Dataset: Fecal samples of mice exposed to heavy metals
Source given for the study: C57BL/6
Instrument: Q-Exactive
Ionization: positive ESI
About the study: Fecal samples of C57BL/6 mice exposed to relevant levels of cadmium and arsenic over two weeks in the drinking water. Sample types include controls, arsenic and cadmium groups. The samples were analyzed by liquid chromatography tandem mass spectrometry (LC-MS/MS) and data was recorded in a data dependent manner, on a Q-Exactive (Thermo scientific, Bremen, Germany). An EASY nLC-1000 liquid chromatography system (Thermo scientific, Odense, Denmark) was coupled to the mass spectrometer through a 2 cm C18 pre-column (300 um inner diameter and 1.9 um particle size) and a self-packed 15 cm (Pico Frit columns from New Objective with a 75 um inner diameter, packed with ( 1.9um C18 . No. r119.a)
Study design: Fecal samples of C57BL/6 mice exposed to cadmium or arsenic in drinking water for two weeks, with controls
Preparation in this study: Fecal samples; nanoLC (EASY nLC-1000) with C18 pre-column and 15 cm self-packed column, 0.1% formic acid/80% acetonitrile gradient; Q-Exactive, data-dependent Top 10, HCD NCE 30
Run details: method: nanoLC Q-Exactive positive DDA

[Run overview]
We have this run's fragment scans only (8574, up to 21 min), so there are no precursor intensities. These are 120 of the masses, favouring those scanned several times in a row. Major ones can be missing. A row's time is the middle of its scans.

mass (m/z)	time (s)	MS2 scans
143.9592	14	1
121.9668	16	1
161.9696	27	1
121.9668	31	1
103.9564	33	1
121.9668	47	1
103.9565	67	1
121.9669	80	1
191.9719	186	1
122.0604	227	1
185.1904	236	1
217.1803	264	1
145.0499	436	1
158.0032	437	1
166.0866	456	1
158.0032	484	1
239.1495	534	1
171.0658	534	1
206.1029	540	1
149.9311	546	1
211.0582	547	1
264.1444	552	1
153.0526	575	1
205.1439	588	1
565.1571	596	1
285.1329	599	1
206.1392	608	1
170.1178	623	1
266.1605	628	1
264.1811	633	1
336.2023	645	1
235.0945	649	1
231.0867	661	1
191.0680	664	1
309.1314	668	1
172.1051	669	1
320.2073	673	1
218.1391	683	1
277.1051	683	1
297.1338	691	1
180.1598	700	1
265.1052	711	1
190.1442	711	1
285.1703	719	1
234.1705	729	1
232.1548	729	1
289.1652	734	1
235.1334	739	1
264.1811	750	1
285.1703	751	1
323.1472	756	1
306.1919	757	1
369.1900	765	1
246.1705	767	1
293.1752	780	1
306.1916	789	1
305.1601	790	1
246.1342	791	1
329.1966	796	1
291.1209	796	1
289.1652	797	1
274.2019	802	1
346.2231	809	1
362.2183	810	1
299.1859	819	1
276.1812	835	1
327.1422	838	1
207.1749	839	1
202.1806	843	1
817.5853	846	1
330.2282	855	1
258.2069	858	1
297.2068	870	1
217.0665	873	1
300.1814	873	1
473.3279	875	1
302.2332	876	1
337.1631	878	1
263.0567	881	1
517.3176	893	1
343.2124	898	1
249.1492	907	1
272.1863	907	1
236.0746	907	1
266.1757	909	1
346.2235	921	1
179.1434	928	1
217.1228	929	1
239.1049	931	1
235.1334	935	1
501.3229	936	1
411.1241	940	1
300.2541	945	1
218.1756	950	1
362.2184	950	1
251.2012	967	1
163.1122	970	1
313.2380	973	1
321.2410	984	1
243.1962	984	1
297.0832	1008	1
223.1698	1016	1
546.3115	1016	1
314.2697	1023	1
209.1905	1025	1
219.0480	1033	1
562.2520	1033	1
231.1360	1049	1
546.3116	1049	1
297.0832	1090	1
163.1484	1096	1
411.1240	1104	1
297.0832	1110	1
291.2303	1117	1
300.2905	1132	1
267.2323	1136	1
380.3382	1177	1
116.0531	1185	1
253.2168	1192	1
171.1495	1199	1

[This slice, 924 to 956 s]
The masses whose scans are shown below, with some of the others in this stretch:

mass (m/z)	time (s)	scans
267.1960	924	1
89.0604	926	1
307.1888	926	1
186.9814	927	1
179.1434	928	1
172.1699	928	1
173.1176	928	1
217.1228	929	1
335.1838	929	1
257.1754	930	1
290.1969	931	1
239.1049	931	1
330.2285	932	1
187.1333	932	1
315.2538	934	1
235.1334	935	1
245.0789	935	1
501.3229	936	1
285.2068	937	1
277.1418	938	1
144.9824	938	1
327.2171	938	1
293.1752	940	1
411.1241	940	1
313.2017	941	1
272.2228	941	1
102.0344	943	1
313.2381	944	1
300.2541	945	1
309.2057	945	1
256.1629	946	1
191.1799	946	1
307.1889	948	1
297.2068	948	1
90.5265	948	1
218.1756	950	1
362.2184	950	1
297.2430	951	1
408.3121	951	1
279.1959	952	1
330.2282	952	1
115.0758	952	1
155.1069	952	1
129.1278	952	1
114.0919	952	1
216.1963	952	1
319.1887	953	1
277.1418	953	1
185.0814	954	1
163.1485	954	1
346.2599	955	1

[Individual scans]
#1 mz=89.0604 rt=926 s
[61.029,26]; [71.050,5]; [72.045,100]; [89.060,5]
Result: Mass differences fit C2H4 to 61.029. Likely formula C4H8O2 ([M+H]+, ion C4H9O2+). Some main peaks are unassigned, so the spectrum may be mixed.

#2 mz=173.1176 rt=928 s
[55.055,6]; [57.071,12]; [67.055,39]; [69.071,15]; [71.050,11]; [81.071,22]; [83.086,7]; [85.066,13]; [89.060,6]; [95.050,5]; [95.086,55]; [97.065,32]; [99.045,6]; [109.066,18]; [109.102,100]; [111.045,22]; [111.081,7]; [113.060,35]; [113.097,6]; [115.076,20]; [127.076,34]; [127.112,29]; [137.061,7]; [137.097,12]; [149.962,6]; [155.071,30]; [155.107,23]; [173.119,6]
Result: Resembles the [M+H]+ spectrum of FA 9:2 (m/z 155.1067); the precursor differs by +H2O. That gives C9H17O3+. The scaffold is a hypothesis.

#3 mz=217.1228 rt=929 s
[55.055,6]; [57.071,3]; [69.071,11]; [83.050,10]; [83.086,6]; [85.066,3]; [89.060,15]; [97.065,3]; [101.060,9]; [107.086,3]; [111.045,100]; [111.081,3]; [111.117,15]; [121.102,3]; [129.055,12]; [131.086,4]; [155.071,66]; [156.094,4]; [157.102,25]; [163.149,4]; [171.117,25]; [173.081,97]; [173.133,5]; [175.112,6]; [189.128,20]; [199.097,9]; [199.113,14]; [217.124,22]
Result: The ion is C14H17O2+.

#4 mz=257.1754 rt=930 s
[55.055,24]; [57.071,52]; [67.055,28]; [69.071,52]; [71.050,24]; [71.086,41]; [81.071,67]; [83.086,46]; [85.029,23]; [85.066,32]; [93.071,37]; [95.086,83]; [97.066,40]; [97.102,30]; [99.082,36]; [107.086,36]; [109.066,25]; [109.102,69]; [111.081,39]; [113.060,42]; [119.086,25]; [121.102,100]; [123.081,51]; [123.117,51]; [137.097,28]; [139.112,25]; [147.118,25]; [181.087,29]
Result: The ion is C14H25O4+.

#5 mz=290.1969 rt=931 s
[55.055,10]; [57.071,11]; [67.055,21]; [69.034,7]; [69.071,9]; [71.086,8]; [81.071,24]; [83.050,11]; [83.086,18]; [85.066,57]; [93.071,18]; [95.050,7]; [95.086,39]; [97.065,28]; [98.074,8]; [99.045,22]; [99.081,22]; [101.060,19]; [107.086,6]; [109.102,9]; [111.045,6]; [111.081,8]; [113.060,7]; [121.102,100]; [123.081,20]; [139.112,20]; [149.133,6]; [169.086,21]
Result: Likely formula C14H24O5 ([M+NH4]+, ion C14H28NO5+).

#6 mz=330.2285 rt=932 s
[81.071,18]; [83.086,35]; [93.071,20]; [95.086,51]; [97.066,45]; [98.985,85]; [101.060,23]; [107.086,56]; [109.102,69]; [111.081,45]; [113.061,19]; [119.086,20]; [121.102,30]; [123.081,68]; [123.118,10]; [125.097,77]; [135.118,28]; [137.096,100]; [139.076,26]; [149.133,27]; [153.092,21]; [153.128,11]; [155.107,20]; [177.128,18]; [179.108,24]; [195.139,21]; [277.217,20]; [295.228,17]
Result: Likely formula C17H28O5 ([M+NH4]+, ion C17H32NO5+).

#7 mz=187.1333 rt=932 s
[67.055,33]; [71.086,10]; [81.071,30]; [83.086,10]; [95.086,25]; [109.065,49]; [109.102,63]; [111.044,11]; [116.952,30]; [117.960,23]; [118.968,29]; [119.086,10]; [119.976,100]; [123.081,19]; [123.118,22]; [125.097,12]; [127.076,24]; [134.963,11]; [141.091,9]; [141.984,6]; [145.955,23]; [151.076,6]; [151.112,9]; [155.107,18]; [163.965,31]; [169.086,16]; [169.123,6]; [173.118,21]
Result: Mass differences fit CH4O to 155.107, CH2O2 + H2O to 123.118. Likely formula C10H18O3 ([M+H]+, ion C10H19O3+).

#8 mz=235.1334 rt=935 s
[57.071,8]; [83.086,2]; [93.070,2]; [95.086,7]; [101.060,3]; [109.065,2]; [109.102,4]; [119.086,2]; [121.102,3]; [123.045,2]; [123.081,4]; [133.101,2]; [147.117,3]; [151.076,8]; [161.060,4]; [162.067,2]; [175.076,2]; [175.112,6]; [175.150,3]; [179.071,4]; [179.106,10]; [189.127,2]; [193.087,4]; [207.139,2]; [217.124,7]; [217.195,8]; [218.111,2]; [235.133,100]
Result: Mass differences fit H2O to 217.124, C3H6 to 193.087, C4H8 to 179.071, C2H4O2 to 175.112. The ion is C14H19O3+.

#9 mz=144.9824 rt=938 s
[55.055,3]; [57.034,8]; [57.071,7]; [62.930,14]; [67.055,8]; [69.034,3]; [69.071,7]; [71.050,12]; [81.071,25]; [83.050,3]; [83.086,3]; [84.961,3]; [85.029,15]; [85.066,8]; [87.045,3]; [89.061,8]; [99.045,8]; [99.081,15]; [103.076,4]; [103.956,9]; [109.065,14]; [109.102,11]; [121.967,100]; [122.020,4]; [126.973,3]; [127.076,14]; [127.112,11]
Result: No formula scored well. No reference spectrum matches.

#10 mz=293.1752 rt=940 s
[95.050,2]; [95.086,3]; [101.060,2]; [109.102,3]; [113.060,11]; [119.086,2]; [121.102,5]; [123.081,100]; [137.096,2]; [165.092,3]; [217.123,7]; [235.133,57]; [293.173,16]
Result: Tentative composition C17H25O4+.

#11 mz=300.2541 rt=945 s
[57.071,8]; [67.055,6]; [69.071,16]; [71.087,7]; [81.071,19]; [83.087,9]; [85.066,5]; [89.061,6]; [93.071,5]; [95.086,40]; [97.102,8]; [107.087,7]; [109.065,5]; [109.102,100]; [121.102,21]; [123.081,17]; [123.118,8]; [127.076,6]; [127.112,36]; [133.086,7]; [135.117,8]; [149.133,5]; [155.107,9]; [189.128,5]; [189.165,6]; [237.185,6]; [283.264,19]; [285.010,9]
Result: Likely formula C17H30O3 ([M+NH4]+, ion C17H34NO3+).

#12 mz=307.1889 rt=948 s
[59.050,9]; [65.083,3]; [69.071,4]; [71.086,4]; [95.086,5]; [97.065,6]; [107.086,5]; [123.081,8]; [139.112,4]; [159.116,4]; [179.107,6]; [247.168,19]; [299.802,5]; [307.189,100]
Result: Mass differences fit C2H4O2 to 247.168. Tentative composition C16H28NaO4+.

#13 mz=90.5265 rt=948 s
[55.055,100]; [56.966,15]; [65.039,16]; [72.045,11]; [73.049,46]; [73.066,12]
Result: No formula scored well. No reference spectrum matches.

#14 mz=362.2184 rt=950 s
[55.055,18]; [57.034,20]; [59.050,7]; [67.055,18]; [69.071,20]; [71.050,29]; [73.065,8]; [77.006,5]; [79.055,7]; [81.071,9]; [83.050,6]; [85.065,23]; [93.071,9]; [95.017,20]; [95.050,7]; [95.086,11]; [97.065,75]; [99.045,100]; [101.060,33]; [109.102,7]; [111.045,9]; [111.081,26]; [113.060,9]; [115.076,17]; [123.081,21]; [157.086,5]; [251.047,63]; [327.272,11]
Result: Likely formula C17H28O7 ([M+NH4]+, ion C17H32NO7+).

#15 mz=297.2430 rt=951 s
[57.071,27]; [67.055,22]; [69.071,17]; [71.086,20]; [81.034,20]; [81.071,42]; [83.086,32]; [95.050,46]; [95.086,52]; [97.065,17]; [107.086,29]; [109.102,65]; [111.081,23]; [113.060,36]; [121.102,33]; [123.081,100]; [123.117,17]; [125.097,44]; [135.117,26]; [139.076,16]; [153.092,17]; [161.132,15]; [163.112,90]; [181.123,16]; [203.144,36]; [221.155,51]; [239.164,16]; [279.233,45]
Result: The ion is C18H33O3+.

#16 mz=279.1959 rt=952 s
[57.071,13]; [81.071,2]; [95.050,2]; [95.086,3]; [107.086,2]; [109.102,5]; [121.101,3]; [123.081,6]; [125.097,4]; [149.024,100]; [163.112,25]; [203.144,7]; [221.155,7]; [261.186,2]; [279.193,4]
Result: The ion is C17H27O3+.

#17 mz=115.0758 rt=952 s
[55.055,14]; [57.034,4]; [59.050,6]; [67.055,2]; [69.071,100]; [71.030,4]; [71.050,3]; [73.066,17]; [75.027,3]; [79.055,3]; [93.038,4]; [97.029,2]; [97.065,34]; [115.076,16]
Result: The ion is C6H11O2+. Likely class: Lactones.

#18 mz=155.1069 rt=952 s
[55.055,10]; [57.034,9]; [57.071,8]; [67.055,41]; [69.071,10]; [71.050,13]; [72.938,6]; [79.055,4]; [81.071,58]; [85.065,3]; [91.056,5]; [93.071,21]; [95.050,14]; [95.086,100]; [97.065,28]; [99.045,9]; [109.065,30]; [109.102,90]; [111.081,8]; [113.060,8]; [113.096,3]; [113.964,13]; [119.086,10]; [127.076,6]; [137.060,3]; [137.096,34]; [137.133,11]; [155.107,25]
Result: The ion is C9H15O2+.

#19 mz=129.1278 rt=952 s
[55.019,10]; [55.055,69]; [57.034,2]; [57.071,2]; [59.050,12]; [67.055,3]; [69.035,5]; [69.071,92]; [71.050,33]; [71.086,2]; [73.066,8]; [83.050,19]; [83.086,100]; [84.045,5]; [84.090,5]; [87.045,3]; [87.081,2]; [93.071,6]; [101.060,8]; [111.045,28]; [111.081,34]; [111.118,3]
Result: Likely formula C8H16O ([M+H]+, ion C8H17O+).
Chance of each structure for C8H16O [M+H]+:
  1-Octen-3-ol, C=CC(O)CCCCC 0.11
  3,4-dimethylhexanal, CCC(C)C(C)CC=O 0.03
  other 0.86

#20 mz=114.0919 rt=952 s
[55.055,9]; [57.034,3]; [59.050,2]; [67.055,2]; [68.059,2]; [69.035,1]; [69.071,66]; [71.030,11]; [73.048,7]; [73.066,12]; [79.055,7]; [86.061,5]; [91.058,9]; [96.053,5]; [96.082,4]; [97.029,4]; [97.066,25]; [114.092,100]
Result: The ion is C6H12NO+.

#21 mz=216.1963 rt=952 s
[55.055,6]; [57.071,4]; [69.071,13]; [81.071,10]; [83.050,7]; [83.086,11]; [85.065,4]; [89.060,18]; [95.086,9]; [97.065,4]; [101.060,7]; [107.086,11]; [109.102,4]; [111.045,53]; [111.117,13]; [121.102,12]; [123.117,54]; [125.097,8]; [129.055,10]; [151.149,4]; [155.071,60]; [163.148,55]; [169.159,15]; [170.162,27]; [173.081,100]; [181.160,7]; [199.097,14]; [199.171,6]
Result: Likely formula C12H22O2 ([M+NH4]+, ion C12H26NO2+).

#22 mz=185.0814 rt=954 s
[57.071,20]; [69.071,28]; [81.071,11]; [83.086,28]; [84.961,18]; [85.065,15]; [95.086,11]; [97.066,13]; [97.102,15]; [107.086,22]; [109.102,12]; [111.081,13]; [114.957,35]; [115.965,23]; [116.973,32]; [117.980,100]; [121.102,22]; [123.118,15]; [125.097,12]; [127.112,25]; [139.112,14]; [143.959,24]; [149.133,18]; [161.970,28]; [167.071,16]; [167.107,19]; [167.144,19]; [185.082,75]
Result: Mass differences fit H2O to 167.071, C2H2O3 to 111.081. Tentative composition C9H13O4+.

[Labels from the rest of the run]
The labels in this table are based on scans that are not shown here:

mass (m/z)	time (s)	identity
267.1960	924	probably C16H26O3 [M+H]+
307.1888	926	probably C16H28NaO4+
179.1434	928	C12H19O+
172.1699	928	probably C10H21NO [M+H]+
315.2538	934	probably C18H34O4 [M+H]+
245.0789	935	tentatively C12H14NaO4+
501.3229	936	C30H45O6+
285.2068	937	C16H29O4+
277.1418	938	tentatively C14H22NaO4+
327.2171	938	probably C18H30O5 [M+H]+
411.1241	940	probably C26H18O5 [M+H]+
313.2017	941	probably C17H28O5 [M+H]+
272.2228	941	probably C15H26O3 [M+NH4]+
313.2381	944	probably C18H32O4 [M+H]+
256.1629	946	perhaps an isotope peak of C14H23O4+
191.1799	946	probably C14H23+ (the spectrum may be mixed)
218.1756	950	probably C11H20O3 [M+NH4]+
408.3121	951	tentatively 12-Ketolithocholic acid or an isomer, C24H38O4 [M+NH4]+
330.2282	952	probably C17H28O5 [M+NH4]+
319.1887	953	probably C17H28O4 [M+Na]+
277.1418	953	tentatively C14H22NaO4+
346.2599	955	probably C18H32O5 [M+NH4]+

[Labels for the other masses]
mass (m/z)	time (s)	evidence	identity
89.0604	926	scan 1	probably C4H8O2 [M+H]+ (the spectrum may be mixed)
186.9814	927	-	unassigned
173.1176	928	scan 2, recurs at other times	C9H17O3+ (perhaps background, or a peak's tail)
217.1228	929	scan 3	C14H17O2+
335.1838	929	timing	probably [M+Na]+ of the molecule that gives 330.2285 (C17H28O5)
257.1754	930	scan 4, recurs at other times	C14H25O4+ (perhaps background, or a peak's tail)
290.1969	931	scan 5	probably C14H24O5 [M+NH4]+
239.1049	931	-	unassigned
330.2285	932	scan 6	probably C17H28O5 [M+NH4]+
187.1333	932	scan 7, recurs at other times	probably C10H18O3 [M+H]+ (perhaps background, or a peak's tail)
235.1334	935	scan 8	C14H19O3+
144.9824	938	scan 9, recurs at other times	unassigned (perhaps background, or a peak's tail)
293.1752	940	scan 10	tentatively C17H25O4+
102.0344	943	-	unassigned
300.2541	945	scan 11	probably C17H30O3 [M+NH4]+
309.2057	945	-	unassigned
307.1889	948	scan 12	tentatively C16H28NaO4+
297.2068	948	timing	probably [M+H]+ of the molecule that gives 319.1887 (C17H28O4)
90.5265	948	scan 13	unassigned
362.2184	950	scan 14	probably C17H28O7 [M+NH4]+
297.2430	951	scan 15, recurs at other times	C18H33O3+ (perhaps background, or a peak's tail)
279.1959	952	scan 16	probably C17H27O3+
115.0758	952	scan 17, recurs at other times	C6H11O2+ (perhaps background, or a peak's tail)
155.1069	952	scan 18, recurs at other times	C9H15O2+ (perhaps background, or a peak's tail)
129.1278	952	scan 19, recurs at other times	probably C8H16O [M+H]+ (perhaps background, or a peak's tail)
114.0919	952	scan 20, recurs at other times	C6H12NO+ (perhaps background, or a peak's tail)
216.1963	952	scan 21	probably C12H22O2 [M+NH4]+
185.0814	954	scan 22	tentatively C9H13O4+
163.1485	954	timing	probably [M+H-2H2O]+ of the molecule that gives 216.1963 (C12H22O2)

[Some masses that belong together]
- At 932 s, 2 masses probably come from one molecule, C17H28O5: 330.2285 [M+NH4]+ and 335.1838 [M+Na]+.
- At 952 s, 2 masses probably come from one molecule, C12H22O2: 216.1963 [M+NH4]+ and 163.1485 [M+H-2H2O]+.
- At 953 s, 2 masses probably come from one molecule, C17H28O4: 319.1887 [M+Na]+ and 297.2068 [M+H]+.